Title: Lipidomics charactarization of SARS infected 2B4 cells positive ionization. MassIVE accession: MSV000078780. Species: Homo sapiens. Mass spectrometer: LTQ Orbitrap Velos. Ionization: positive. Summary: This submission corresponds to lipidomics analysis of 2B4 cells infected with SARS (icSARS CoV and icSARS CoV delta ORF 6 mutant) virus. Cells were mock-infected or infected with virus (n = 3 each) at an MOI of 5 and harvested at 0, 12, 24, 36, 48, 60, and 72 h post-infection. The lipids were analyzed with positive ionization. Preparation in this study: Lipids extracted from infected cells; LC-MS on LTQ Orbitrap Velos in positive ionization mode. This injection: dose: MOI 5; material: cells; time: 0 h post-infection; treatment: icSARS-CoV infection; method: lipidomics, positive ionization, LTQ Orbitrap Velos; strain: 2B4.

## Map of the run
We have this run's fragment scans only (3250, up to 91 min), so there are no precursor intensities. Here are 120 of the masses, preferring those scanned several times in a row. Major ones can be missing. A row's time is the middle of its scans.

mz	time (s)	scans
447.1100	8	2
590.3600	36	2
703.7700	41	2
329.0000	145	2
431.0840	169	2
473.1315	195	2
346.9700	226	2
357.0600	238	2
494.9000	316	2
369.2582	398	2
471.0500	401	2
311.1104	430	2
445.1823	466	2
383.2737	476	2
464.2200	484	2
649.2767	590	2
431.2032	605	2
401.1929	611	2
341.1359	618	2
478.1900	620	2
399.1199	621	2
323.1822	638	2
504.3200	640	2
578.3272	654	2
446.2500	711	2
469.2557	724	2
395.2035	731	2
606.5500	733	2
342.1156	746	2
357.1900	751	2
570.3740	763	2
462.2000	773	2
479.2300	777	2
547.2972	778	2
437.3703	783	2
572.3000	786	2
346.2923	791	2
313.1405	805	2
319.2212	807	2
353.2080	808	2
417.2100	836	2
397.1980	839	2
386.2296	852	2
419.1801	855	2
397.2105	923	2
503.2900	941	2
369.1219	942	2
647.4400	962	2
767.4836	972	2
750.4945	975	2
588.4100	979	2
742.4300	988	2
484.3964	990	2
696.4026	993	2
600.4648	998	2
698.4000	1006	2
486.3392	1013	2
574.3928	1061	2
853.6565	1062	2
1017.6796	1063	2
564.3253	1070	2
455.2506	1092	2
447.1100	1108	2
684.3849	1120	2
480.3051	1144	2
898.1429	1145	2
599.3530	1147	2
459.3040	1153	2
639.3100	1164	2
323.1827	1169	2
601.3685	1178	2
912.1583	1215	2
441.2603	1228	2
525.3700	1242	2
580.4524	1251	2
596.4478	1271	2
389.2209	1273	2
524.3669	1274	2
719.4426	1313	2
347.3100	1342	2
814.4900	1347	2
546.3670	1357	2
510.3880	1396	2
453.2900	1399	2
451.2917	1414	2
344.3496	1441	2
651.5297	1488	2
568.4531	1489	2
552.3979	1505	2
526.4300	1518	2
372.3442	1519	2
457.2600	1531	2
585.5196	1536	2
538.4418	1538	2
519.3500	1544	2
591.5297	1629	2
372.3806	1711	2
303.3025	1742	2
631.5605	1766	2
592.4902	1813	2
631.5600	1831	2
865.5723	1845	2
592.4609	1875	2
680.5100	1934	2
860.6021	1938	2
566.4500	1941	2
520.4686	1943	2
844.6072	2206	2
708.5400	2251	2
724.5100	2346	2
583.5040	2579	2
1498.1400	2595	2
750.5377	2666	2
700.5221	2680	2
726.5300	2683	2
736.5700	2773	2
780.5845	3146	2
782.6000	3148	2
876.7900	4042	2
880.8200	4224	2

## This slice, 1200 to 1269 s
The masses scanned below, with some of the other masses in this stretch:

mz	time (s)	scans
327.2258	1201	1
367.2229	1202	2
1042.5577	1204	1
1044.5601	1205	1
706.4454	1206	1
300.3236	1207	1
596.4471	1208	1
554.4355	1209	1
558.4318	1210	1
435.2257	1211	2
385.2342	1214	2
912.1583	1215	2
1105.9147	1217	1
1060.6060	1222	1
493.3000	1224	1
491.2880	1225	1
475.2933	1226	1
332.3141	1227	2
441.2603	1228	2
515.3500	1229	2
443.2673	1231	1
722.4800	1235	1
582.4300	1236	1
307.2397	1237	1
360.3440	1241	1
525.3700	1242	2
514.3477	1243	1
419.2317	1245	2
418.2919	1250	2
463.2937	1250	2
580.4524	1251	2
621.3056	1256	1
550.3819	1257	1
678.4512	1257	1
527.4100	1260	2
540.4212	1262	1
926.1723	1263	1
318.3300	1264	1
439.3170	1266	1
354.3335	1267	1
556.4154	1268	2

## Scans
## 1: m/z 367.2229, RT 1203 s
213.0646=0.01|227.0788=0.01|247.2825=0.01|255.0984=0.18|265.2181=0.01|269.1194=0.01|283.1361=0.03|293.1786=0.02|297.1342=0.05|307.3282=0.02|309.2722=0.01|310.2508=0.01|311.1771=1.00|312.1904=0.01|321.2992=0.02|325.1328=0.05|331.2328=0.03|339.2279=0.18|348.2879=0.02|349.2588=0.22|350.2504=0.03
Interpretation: Precursor loses CO to 339.2279. Candidate ion formulas, none certain: C24H31O3+ 0.26.

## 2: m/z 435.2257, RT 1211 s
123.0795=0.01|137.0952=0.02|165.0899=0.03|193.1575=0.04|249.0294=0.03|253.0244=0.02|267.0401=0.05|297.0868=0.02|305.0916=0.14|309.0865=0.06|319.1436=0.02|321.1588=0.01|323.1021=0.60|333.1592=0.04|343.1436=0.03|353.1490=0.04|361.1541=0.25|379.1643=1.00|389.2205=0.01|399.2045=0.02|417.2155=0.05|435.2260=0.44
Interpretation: Precursor loses C4H8 to 379.1643. Candidate ion formulas, none certain: C24H36O5P+ 0.36.

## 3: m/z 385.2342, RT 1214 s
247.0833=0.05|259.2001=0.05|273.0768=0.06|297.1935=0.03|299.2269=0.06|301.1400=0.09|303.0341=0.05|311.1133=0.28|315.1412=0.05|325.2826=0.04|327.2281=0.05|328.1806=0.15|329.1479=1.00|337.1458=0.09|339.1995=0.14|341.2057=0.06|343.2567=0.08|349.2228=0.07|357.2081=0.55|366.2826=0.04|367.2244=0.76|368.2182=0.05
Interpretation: Tentative composition C24H33O4+.

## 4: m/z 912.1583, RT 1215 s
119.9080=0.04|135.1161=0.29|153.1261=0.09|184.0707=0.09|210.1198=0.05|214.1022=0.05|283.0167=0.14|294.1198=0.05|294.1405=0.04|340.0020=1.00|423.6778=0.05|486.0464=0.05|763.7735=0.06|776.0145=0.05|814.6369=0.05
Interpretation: Tentatively 3-Hydroxy-3-methylglutaryl-CoA, CC(O)(CC(=O)O)CC(=O)SCCNC(=O)CCNC(=O)C(O)C(C)(C)COP(=O)(O)OP(=O)(O)OCC1OC(n2cnc3c(N)ncnc32)C(O)C1OP(=O)(O)O or a related isomer (C27H44N7O20P3S, [M+H]+).
Assigned peaks:
184.0707 C7H10N3O3+
135.1161 C10H15+
Chance of each structure for C27H44N7O20P3S [M+H]+:
3-Hydroxy-3-methylglutaryl-CoA, CC(O)(CC(=O)O)CC(=O)SCCNC(=O)CCNC(=O)C(O)C(C)(C)COP(=O)(O)OP(=O)(O)OCC1OC(n2cnc3c(N)ncnc32)C(O)C1OP(=O)(O)O: 0.36
not listed: 0.64

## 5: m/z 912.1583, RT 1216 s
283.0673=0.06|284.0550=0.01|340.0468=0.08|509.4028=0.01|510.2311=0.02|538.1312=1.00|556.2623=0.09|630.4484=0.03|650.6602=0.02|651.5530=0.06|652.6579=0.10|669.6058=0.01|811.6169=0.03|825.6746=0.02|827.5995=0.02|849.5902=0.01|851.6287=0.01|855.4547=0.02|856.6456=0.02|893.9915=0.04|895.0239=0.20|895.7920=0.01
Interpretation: [M+H]+ of C27H44N7O20P3S; best candidate, uncertain: 3-Hydroxy-3-methylglutaryl-CoA, CC(O)(CC(=O)O)CC(=O)SCCNC(=O)CCNC(=O)C(O)C(C)(C)COP(=O)(O)OP(=O)(O)OCC1OC(n2cnc3c(N)ncnc32)C(O)C1OP(=O)(O)O. Likely class: Fatty Acyls.
Chance of each structure for C27H44N7O20P3S [M+H]+:
3-Hydroxy-3-methylglutaryl-CoA, CC(O)(CC(=O)O)CC(=O)SCCNC(=O)CCNC(=O)C(O)C(C)(C)COP(=O)(O)OP(=O)(O)OCC1OC(n2cnc3c(N)ncnc32)C(O)C1OP(=O)(O)O: 0.57
3-Hydroxyadipyl-CoA, CC(C)(COP(=O)(O)OP(=O)(O)OCC1OC(n2cnc3c(N)ncnc32)C(O)C1OP(=O)(O)O)C(O)C(=O)NCCC(=O)NCCSC(=O)CC(O)CCC(=O)O: 0.10
2-hydroxyadipoyl-CoA, CC(C)(COP(=O)(O)OP(=O)(O)OCC1OC(n2cnc3c(N)ncnc32)C(O)C1OP(=O)(O)O)C(O)C(=O)NCCC(=O)NCCSC(=O)C(O)CCCC(=O)O: 0.04
CC(O)(CCC(=O)SCCNC(=O)CCNC(=O)C(O)C(C)(C)COP(=O)(O)OP(=O)(O)OCC1OC(n2cnc3c(N)ncnc32)C(O)C1OP(=O)(O)O)C(=O)O: 0.04
not listed: 0.25

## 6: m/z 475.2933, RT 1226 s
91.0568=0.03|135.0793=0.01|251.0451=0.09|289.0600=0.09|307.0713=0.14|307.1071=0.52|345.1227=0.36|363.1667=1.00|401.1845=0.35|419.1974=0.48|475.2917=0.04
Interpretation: Tentative composition C28H44O4P+. Some main peaks are unassigned, so the spectrum may be mixed.

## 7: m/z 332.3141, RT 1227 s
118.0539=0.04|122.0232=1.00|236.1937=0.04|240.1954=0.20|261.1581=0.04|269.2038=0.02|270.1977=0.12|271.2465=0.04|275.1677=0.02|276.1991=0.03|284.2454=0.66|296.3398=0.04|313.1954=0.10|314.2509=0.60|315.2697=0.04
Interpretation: Tentative composition C19H42NO3+. This scan alone may not settle the call.

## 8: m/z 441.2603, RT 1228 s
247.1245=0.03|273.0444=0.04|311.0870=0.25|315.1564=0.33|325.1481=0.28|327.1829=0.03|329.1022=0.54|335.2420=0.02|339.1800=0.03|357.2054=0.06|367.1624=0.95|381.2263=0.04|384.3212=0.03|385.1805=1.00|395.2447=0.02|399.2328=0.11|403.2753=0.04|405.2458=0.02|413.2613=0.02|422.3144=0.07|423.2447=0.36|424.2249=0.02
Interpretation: Composition C27H37O5+; not identified further. This scan alone may not settle the call. Some main peaks are unassigned, so the spectrum may be mixed.

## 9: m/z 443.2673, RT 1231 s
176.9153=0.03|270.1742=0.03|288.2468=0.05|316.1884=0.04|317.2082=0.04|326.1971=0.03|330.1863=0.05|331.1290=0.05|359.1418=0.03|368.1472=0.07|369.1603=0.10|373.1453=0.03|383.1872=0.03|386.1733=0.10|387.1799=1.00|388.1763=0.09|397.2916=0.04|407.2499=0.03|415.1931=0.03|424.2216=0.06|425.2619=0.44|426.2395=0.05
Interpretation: Tentative composition C27H37O5+. What was isolated is the M+2 isotope of that ion.

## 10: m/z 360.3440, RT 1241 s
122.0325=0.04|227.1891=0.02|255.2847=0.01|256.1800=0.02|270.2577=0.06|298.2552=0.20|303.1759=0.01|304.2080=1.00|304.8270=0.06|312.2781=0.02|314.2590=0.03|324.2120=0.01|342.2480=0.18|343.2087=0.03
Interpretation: Tentative composition C21H46NO3+. This scan alone may not settle the call. Some main peaks are unassigned, so the spectrum may be mixed.

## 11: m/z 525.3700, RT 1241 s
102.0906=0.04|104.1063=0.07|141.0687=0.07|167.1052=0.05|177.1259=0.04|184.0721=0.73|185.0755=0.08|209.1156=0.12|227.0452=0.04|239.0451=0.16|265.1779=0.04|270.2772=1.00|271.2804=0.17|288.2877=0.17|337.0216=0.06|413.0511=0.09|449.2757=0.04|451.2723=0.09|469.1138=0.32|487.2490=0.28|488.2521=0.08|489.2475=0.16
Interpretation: Fragments with one fitting formula: 141.0687 C11H9+, 104.1063 C5H14NO+.

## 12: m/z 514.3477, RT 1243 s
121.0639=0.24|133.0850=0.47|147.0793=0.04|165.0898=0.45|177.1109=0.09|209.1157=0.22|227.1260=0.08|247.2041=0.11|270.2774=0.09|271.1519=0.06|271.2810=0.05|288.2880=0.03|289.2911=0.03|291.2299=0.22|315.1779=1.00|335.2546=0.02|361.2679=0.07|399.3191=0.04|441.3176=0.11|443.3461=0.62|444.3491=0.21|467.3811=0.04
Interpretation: C31H48NO5+; most likely C31H44O5 as [M+NH4]+. No structure assigned.

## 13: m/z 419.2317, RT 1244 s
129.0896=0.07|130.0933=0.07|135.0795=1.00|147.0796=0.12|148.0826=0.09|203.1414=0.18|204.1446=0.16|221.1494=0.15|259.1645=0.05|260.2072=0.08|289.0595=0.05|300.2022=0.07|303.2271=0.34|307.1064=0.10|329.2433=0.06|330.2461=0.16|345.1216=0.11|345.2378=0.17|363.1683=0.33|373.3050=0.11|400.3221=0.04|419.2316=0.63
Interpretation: Tentative composition C24H36O4P+. Possibly formed in the source.
Assigned peaks:
419.2316 precursor
363.1683 C20H28O4P+ (C4H8 lost)
307.1064 C16H20O4P+
203.1414 C14H19O+
147.0796 C10H11O+
135.0795 C9H11O+

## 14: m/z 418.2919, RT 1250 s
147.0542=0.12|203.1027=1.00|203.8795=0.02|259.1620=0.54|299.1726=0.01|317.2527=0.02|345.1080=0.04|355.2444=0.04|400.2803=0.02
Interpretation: Composition C25H40NO4+; not identified further. This scan alone may not settle the call. Some main peaks are unassigned, so the spectrum may be mixed.

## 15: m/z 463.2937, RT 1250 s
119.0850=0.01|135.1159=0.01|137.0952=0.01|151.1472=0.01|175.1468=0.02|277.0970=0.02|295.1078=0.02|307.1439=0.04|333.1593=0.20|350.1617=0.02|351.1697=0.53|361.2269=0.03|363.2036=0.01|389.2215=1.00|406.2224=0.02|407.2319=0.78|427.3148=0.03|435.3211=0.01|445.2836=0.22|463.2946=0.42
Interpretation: Precursor loses H2O to 445.2836, C4H8 to 407.2319. Candidate ion formulas, none certain: C27H44O4P+ 0.46.

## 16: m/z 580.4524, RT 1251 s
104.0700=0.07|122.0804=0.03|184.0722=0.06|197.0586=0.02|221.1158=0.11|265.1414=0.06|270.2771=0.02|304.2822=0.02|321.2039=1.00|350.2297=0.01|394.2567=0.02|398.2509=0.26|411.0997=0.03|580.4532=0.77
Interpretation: Candidate ion formulas, none certain: C34H62NO6+ 0.85. Assuming C34H62NO6+: fragment formulas: 398.2509 C21H36NO6+, 321.2039 C19H29O4+, 265.1414 C15H21O4+, 221.1158 C13H17O3+.

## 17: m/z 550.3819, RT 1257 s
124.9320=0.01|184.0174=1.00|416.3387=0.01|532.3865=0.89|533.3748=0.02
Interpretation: Tentative composition C28H57NO7P+. This scan alone may not settle the call.

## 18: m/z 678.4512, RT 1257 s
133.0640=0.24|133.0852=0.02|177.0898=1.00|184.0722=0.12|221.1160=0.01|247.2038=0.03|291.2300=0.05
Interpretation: Tentative composition C38H64NO9+.
Assigned peaks:
291.2300 C19H31O2+
177.0898 C11H13O2+
133.0640 C9H9O+

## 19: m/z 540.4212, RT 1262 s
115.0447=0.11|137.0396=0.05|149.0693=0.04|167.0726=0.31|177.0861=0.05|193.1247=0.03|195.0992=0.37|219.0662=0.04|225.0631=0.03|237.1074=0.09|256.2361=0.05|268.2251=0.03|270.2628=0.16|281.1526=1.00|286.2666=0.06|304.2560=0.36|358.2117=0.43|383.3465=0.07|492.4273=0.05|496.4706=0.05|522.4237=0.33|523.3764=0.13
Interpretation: Tentative composition C31H58NO6+. This scan alone may not settle the call.

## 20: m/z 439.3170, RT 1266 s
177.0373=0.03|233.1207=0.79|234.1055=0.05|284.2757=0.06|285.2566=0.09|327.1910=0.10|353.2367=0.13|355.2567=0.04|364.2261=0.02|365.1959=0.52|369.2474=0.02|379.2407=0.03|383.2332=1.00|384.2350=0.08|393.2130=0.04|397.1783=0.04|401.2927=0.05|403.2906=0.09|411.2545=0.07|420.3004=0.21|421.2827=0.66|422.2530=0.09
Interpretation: Composition C29H43O3+; not identified further. This scan alone may not settle the call. Some main peaks are unassigned, so the spectrum may be mixed.

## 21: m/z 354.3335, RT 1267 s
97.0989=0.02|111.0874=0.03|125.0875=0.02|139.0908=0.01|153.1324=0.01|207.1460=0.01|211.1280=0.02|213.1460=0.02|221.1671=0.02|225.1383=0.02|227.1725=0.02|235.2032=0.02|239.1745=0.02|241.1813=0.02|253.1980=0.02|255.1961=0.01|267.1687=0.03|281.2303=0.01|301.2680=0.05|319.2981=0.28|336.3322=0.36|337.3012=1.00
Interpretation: Tentative composition C22H44NO2+. Some main peaks are unassigned, so the spectrum may be mixed.

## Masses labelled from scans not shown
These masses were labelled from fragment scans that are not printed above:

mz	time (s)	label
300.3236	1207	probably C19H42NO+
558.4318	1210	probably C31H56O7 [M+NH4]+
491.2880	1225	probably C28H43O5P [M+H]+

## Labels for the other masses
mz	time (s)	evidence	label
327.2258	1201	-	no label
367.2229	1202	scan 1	no label
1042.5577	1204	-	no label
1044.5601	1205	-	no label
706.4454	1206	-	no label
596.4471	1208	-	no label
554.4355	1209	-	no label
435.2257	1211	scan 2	no label
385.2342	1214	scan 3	tentatively C24H33O4+
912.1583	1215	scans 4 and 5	tentatively 3-Hydroxy-3-methylglutaryl-CoA or an isomer, C27H44N7O20P3S [M+H]+
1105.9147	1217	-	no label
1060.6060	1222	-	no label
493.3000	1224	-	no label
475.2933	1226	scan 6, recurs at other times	tentatively C28H44O4P+ (the spectrum may be mixed) (perhaps background, or a peak's tail)
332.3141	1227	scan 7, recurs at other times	tentatively C19H42NO3+ (perhaps background, or a peak's tail)
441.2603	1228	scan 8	probably C27H37O5+ (the spectrum may be mixed)
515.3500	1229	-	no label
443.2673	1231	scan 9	perhaps an isotope peak of C27H37O5+
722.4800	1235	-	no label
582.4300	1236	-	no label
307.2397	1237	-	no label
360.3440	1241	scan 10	tentatively C21H46NO3+ (the spectrum may be mixed)
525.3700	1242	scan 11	no label
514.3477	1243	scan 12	probably C31H44O5 [M+NH4]+
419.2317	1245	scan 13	tentatively C24H36O4P+
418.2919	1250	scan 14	probably C25H40NO4+ (the spectrum may be mixed)
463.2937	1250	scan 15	no label
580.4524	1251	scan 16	no label
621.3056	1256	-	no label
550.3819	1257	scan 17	tentatively C28H57NO7P+
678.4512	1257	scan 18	tentatively C38H64NO9+
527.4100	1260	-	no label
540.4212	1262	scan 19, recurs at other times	tentatively C31H58NO6+ (perhaps background, or a peak's tail)
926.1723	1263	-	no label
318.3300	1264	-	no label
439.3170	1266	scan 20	probably C29H43O3+ (the spectrum may be mixed)
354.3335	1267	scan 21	tentatively C22H44NO2+ (the spectrum may be mixed)
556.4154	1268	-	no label